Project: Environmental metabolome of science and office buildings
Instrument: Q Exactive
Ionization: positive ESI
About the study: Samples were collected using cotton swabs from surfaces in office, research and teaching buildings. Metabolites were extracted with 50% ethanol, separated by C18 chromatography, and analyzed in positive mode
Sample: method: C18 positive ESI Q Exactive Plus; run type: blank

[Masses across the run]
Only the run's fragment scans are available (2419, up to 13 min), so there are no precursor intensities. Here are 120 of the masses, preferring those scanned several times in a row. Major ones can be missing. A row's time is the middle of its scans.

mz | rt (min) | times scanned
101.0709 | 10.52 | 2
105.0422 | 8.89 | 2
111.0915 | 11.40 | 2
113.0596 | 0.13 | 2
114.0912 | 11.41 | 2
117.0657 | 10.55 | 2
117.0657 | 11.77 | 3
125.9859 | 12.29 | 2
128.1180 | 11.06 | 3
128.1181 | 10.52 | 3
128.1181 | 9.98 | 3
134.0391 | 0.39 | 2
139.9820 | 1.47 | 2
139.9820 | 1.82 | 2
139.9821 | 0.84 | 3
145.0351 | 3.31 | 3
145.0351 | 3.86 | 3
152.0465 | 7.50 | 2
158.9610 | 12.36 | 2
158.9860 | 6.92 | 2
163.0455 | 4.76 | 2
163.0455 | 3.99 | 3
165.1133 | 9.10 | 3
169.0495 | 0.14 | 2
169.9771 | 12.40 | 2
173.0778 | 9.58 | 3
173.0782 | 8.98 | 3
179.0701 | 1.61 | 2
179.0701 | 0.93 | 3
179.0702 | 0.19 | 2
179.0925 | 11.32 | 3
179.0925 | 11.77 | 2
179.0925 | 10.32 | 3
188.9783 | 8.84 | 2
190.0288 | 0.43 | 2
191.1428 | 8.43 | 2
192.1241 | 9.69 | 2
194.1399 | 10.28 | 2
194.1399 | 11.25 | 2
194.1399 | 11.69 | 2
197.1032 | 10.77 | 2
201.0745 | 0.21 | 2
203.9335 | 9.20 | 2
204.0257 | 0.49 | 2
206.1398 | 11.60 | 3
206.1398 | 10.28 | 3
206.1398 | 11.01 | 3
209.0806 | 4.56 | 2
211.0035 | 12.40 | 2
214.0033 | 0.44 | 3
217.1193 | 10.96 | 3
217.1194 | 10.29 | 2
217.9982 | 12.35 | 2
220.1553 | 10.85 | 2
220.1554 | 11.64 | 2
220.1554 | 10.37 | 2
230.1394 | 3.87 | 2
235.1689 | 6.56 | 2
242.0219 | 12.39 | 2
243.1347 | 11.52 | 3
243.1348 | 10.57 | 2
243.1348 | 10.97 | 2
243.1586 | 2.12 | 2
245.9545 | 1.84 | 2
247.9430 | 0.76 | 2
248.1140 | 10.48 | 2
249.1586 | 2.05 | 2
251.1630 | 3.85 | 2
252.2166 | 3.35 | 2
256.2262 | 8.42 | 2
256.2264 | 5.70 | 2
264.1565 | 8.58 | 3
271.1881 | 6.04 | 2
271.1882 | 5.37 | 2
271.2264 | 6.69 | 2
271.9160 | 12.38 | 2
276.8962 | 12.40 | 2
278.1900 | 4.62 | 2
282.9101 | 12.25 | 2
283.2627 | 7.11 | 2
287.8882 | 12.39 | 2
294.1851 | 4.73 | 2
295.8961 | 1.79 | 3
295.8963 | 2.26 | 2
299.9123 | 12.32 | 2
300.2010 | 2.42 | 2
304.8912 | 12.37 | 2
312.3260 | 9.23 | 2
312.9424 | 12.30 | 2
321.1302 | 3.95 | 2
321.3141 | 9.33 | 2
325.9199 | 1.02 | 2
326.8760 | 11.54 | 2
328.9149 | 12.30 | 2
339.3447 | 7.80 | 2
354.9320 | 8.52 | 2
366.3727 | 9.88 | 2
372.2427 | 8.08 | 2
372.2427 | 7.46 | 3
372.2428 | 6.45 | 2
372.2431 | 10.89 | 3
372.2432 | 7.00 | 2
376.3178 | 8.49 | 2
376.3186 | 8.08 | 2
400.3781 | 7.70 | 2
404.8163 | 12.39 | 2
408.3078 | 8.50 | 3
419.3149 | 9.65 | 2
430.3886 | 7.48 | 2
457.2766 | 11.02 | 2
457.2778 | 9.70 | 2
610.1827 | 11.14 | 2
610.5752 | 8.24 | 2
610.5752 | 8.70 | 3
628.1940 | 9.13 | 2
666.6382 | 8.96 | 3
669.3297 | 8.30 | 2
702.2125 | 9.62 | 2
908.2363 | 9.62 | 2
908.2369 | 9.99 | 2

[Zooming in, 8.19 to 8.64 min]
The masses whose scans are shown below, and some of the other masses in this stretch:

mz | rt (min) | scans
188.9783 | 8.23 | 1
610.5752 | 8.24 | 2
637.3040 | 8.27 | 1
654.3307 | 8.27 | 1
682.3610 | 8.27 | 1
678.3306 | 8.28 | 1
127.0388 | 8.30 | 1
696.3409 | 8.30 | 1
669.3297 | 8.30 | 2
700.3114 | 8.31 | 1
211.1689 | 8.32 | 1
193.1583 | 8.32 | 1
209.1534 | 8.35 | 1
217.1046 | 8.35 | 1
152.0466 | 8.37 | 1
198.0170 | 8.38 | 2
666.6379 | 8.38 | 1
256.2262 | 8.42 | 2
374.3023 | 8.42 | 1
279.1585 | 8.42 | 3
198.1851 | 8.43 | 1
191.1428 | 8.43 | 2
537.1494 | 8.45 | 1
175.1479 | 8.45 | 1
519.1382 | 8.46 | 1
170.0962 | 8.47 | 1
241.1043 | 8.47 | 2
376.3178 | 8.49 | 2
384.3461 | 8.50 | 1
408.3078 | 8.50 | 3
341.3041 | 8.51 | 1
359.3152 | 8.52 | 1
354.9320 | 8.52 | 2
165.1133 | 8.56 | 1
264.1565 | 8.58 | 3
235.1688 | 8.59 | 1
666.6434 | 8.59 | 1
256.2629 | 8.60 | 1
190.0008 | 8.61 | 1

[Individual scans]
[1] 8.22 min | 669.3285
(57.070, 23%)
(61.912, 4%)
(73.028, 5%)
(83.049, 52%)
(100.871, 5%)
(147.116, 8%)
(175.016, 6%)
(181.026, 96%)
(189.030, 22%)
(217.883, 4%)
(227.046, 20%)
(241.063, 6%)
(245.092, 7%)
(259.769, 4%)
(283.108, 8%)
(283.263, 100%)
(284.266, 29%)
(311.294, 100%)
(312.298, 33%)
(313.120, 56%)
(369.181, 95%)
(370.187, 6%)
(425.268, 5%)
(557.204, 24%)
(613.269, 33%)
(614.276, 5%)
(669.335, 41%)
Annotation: Likely formula C34H54O9P2 ([M+H]+, ion C34H55O9P2+). A better scan would help confirm this.
Candidates for C34H54O9P2 [M+H]+, with the chance of each:
  COP(=O)(OCC1(CO)COP(=O)(Oc2ccc(C(C)(C)C)cc2C(C)(C)C)OC1)Oc1ccc(C(C)(C)C)cc1C(C)(C)C (in silico) 0.14
  none of these 0.86
Annotated peaks:
  57.070: C4H9+
  73.028: C3H5O2+
  83.049: C5H7O+
  147.116: C11H15+
  175.016: C6H8O4P+
  181.026: C5H10O5P+
  189.030: C7H10O4P+
  227.046: C10H12O4P+
  241.063: C11H14O4P+
  283.108: C14H20O4P+
  283.263: C18H35O2+
  311.294: C20H39O2+
  313.120: C15H22O5P+
  369.181: C19H30O5P+
  425.268: C27H37O4+
  557.204: C26H39O9P2+
  613.269: C30H47O9P2+ loss of C4H8
  669.335: C34H55O9P2+ precursor

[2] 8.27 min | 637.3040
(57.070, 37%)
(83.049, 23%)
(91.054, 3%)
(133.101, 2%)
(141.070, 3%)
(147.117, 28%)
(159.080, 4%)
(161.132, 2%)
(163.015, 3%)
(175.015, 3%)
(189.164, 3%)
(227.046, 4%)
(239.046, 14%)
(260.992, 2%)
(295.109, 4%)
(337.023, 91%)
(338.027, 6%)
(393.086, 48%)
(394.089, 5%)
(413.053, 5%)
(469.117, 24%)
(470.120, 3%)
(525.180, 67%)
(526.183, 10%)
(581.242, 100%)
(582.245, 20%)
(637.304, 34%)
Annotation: Ion formula probably C33H51O8P2+.
Annotated peaks:
  57.070: C4H9+
  83.049: C5H7O+
  147.117: C11H15+
  239.046: C11H12O4P+
  337.023: C11H15O8P2+
  393.086: C15H23O8P2+
  413.053: C17H19O8P2+
  469.117: C21H27O8P2+
  525.180: C25H35O8P2+
  581.242: C29H43O8P2+ loss of C4H8
  637.304: C33H51O8P2+ precursor

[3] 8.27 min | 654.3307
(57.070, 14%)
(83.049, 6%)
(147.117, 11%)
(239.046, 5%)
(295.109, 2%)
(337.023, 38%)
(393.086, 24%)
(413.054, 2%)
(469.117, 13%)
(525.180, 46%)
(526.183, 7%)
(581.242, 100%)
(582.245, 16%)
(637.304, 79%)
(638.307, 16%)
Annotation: [M+NH4]+ of C33H50O8P2; best candidate, uncertain: CC(C)(C)c1ccc(OP2(=O)OCC3(CO2)COP(=O)(Oc2ccc(C(C)(C)C)cc2C(C)(C)C)OC3)c(C(C)(C)C)c1. Class: Organic phosphoric acids and derivatives.
Candidates for C33H50O8P2 [M+NH4]+, with the chance of each:
  CC(C)(C)c1ccc(OP2(=O)OCC3(CO2)COP(=O)(Oc2ccc(C(C)(C)C)cc2C(C)(C)C)OC3)c(C(C)(C)C)c1 0.65
  none of these 0.35
Annotated peaks:
  57.070: C4H9+
  83.049: C5H7O+
  147.117: C11H15+
  239.046: C11H12O4P+
  337.023: C11H15O8P2+
  393.086: C15H23O8P2+
  469.117: C21H27O8P2+
  525.180: C25H35O8P2+
  581.242: C29H43O8P2+ loss of C4H11N
  637.304: C33H51O8P2+ loss of NH3

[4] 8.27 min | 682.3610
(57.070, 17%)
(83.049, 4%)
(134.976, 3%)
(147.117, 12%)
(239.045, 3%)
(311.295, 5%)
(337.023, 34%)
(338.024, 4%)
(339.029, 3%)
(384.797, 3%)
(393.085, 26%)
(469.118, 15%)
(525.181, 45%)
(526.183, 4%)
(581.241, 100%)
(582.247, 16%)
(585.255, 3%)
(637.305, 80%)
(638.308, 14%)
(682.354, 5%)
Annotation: Losses from the precursor: C2H7N to 637.305. Fragments with one fitting formula: 147.117 C11H15+, 57.070 C4H9+.

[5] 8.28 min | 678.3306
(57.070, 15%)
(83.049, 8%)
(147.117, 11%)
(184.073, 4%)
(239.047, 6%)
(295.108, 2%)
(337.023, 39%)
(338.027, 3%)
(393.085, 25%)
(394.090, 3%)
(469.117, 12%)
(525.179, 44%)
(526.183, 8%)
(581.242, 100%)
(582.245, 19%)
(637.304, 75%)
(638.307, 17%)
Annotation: Ion formula probably C35H54NO8P2+. Another ion of the same compound would help confirm this.
Annotated peaks:
  57.070: C4H9+
  83.049: C5H7O+
  147.117: C11H15+
  239.047: C11H12O4P+
  337.023: C11H15O8P2+
  393.085: C15H23O8P2+
  469.117: C21H27O8P2+
  525.179: C25H35O8P2+
  581.242: C29H43O8P2+ loss of C6H11N
  637.304: C33H51O8P2+ loss of C2H3N

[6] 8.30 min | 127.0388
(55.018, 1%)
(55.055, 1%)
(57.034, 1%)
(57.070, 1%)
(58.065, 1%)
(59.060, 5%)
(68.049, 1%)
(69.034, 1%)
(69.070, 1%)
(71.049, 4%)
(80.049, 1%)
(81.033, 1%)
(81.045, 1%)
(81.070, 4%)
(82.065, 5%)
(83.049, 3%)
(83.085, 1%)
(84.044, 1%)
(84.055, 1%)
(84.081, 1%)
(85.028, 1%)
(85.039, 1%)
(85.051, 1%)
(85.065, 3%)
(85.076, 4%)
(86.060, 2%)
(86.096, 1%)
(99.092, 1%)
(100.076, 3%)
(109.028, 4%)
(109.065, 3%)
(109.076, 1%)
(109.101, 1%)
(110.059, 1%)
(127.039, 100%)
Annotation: Losses from the precursor: H2O to 109.028, C2H2O to 85.028, CO2 to 83.049, CH2O2 to 81.033. Fragments with one fitting formula: 109.028 C6H5O2+, 85.039 C3H5N2O+, 85.028 C4H5O2+, 83.049 C5H7O+, 81.045 C4H5N2+, 81.033 C5H5O+, 71.049 C4H7O+, 69.034 C4H5O+, 57.034 C3H5O+, 55.055 C4H7+, 55.018 C3H3O+.

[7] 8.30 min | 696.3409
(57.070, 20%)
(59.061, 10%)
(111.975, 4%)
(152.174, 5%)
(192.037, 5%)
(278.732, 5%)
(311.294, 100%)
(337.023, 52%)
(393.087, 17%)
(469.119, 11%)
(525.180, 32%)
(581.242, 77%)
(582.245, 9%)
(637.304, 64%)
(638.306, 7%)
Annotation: Fragments with one fitting formula: 59.061 C2H7N2+, 57.070 C4H9+.

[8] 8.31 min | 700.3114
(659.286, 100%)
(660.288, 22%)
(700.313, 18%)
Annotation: Ranked ion formulas (unconfirmed): C41H47FNO6S+ 0.88. Top candidate: [M+H]+ of C41H46FNO6S.

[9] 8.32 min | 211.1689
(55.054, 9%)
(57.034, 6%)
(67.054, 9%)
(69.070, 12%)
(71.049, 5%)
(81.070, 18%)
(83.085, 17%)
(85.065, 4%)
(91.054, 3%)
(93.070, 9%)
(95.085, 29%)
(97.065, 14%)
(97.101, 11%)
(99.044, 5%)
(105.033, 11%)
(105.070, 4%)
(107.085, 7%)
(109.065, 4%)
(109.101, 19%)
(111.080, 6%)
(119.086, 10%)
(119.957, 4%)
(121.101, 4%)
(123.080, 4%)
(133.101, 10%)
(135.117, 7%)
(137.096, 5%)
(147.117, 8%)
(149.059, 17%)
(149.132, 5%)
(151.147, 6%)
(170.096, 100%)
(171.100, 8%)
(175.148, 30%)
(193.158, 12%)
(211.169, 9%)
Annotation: Likely formula C13H22O2 ([M+H]+, ion C13H23O2+).
Annotated peaks:
  55.054: C4H7+
  57.034: C3H5O+
  67.054: C5H7+
  69.070: C5H9+
  71.049: C4H7O+
  81.070: C6H9+
  83.085: C6H11+
  85.065: C5H9O+
  93.070: C7H9+
  95.085: C7H11+
  97.065: C6H9O+
  97.101: C7H13+
  99.044: C5H7O2+
  105.070: C8H9+
  107.085: C8H11+
  109.101: C8H13+
  111.080: C7H11O+
  133.101: C10H13+
  135.117: C10H15+ loss of C3H8O2
  137.096: C9H13O+ loss of C4H10O
  147.117: C11H15+
  149.132: C11H17+ loss of C2H6O2
  151.147: C11H19+ loss of C2H4O2
  175.148: C13H19+ loss of 2 H2O
  193.158: C13H21O+ loss of H2O
  211.169: C13H23O2+ precursor

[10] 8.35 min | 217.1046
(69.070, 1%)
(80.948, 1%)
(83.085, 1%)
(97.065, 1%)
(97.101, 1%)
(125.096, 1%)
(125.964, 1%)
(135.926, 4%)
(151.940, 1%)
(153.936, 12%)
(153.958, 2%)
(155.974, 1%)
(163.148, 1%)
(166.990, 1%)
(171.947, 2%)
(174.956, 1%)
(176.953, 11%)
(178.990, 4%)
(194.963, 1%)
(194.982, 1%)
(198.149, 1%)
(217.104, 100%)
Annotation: Ion formula probably C8H18NaO5+. A better scan would help confirm this.

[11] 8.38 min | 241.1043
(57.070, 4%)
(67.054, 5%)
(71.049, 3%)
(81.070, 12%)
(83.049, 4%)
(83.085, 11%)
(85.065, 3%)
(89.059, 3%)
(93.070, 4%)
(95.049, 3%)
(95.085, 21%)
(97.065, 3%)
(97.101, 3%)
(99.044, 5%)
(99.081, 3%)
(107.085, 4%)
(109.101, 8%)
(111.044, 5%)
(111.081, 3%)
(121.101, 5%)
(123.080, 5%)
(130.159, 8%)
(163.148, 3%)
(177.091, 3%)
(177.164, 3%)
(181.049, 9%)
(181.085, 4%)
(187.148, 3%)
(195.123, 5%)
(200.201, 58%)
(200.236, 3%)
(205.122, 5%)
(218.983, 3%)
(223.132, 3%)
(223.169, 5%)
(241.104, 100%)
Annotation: Ion formula probably C10H18NaO5+.

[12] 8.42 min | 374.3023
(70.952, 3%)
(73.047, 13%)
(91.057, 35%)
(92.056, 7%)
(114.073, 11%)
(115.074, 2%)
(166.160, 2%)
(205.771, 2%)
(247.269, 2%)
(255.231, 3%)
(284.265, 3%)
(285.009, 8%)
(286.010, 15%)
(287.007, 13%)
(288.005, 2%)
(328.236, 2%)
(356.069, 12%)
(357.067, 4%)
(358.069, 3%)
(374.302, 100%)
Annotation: Composition C22H41NNaO2+; not identified further. Another ion of the same compound would help confirm this.

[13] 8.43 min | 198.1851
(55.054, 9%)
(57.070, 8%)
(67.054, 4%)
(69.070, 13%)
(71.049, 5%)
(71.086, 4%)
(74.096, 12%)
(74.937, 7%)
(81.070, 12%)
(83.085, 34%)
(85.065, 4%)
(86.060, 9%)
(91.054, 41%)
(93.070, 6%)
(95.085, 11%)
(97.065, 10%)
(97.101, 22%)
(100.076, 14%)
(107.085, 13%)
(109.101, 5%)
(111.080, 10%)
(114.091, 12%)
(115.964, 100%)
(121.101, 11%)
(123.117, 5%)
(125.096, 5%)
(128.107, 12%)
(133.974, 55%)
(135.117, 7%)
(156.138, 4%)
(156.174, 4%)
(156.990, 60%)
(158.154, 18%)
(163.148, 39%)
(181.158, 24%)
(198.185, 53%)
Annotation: Composition C12H24NO+; not identified further.
Annotated peaks:
  55.054: C4H7+
  57.070: C4H9+
  67.054: C5H7+
  69.070: C5H9+
  71.049: C4H7O+
  71.086: C5H11+
  74.096: C4H12N+
  81.070: C6H9+
  83.085: C6H11+
  85.065: C5H9O+
  86.060: C4H8NO+
  91.054: C7H7+
  93.070: C7H9+
  95.085: C7H11+
  97.065: C6H9O+
  97.101: C7H13+
  100.076: C5H10NO+ loss of C7H14
  107.085: C8H11+
  109.101: C8H13+ loss of C4H11NO
  111.080: C7H11O+ loss of C5H13N
  114.091: C6H12NO+ loss of C6H12
  121.101: C9H13+
  123.117: C9H15+ loss of C3H9NO
  125.096: C8H13O+ loss of C4H11N
  128.107: C7H14NO+ loss of C5H10
  135.117: C10H15+
  156.138: C9H18NO+ loss of C3H6
  156.174: C10H22N+ loss of C2H2O
  158.154: C9H20NO+ loss of C3H4
  163.148: C12H19+ loss of H2O + NH3
  181.158: C12H21O+ loss of NH3
  198.185: C12H24NO+ precursor

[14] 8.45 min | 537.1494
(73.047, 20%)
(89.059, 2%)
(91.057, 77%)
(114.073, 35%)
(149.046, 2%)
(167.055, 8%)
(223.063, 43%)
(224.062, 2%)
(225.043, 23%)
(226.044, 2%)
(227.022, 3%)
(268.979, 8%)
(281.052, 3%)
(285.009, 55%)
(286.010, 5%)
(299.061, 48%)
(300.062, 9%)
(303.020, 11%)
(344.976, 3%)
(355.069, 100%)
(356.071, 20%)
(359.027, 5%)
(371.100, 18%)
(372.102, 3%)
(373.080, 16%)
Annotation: Reads as siloxane background ion.

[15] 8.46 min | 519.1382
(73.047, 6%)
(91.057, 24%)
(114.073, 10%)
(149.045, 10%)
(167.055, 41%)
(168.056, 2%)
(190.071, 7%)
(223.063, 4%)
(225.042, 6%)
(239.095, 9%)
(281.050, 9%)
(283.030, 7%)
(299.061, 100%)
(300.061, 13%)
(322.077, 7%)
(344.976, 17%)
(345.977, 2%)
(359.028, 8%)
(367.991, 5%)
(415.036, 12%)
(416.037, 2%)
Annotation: Reads as siloxane background ion.

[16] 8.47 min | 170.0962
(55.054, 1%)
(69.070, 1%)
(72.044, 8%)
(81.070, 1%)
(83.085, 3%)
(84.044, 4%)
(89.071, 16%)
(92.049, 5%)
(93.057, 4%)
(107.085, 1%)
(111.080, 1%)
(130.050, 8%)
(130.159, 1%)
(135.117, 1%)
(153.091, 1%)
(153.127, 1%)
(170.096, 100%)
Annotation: Composition C12H12N+; not identified further.

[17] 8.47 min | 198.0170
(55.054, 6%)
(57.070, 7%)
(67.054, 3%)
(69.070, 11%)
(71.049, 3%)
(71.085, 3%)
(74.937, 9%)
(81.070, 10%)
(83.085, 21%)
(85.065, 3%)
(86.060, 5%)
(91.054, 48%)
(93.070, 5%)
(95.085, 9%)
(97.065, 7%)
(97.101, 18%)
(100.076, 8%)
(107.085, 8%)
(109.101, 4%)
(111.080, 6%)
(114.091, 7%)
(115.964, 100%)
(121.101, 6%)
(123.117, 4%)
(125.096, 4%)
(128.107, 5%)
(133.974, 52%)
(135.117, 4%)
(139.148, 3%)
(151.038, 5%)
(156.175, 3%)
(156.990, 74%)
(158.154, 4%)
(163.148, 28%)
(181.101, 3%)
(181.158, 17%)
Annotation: Fragments with one fitting formula: 86.060 C4H8NO+.

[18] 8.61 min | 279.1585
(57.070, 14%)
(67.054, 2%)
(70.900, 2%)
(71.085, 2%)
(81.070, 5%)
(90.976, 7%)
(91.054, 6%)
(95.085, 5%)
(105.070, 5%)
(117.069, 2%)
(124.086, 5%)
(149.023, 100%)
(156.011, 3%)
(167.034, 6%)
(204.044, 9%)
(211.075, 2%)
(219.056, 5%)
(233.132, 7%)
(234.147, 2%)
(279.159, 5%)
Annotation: Likely formula C16H22O4 ([M+H]+, ion C16H23O4+).
Candidates for C16H22O4 [M+H]+, with the chance of each:
  Octyl hydrogen phthalate, CCCCCCCCOC(=O)c1ccccc1C(=O)O 0.25
  Diisobutyl phthalate, CC(C)COC(=O)c1ccccc1C(=O)OCC(C)C 0.08
  MEHP, CCCCC(CC)COC(=O)c1ccccc1C(=O)O 0.06
  Dibutyl phthalate, CCCCOC(=O)c1ccccc1C(=O)OCCCC 0.06
  none of these 0.55
Annotated peaks:
  57.070: C4H9+
  81.070: C6H9+
  91.054: C7H7+
  95.085: C7H11+
  105.070: C8H9+
  149.023: C8H5O3+
  167.034: C8H7O4+
  279.159: C16H23O4+ precursor

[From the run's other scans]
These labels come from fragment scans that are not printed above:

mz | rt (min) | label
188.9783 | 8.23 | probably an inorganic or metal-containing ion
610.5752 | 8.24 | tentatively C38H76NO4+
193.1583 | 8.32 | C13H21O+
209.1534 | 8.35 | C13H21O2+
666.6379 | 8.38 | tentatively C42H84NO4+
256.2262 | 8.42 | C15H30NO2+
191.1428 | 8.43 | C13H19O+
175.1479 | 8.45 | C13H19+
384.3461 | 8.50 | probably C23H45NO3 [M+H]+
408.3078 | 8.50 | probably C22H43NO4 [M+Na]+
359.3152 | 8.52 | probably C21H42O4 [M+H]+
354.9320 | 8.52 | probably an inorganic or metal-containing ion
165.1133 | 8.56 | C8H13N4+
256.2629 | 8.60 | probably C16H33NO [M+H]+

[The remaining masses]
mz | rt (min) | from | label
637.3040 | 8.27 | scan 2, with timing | probably [M+H]+ of the molecule that gives 654.3307 (C33H50O8P2), usually a lab contaminant
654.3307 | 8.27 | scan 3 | tentatively CC(C)(C)c1ccc(OP2(=O)OCC3(CO2)COP(=O)(Oc2ccc(C(C)(C)C)cc2C(C)(C)C)OC3)c(C(C)(C)C)c1, C33H50O8P2 [M+NH4]+, usually a lab contaminant
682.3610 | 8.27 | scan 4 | unlabelled
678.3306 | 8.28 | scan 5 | tentatively C35H54NO8P2+
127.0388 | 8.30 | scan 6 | unlabelled
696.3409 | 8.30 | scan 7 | unlabelled
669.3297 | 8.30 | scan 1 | probably C34H54O9P2 [M+H]+
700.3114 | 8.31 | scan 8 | unlabelled
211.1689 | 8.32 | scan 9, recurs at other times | probably C13H22O2 [M+H]+ (perhaps background, or a peak's tail)
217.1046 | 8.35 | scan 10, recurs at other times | tentatively C8H18NaO5+ (perhaps background, or a peak's tail)
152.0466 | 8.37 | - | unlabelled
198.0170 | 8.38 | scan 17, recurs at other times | unlabelled (perhaps background, or a peak's tail)
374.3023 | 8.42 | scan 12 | probably C22H41NNaO2+
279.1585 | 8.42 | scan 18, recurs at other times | probably C16H22O4 [M+H]+ (perhaps background, or a peak's tail)
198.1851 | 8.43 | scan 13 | C12H24NO+
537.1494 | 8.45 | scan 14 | probably a siloxane background ion
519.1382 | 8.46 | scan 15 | probably a siloxane background ion
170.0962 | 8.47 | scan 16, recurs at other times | probably C12H12N+ (perhaps background, or a peak's tail)
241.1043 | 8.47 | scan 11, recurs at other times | tentatively C10H18NaO5+ (perhaps background, or a peak's tail)
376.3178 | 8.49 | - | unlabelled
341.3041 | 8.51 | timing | probably [M+H-H2O]+ of the molecule that gives 359.3152 (C21H42O4)
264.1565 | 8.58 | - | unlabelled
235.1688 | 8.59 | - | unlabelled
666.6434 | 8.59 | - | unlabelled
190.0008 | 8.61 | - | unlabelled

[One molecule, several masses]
- At 8.27 min, 2 masses probably come from one molecule, tentatively CC(C)(C)c1ccc(OP2(=O)OCC3(CO2)COP(=O)(Oc2ccc(C(C)(C)C)cc2C(C)(C)C)OC3)c(C(C)(C)C)c1 (C33H50O8P2), usually a lab contaminant: 654.3307 [M+NH4]+ and 637.3040 [M+H]+.
- At 8.52 min, 2 masses probably come from one molecule, C21H42O4: 359.3152 [M+H]+ and 341.3041 [M+H-H2O]+.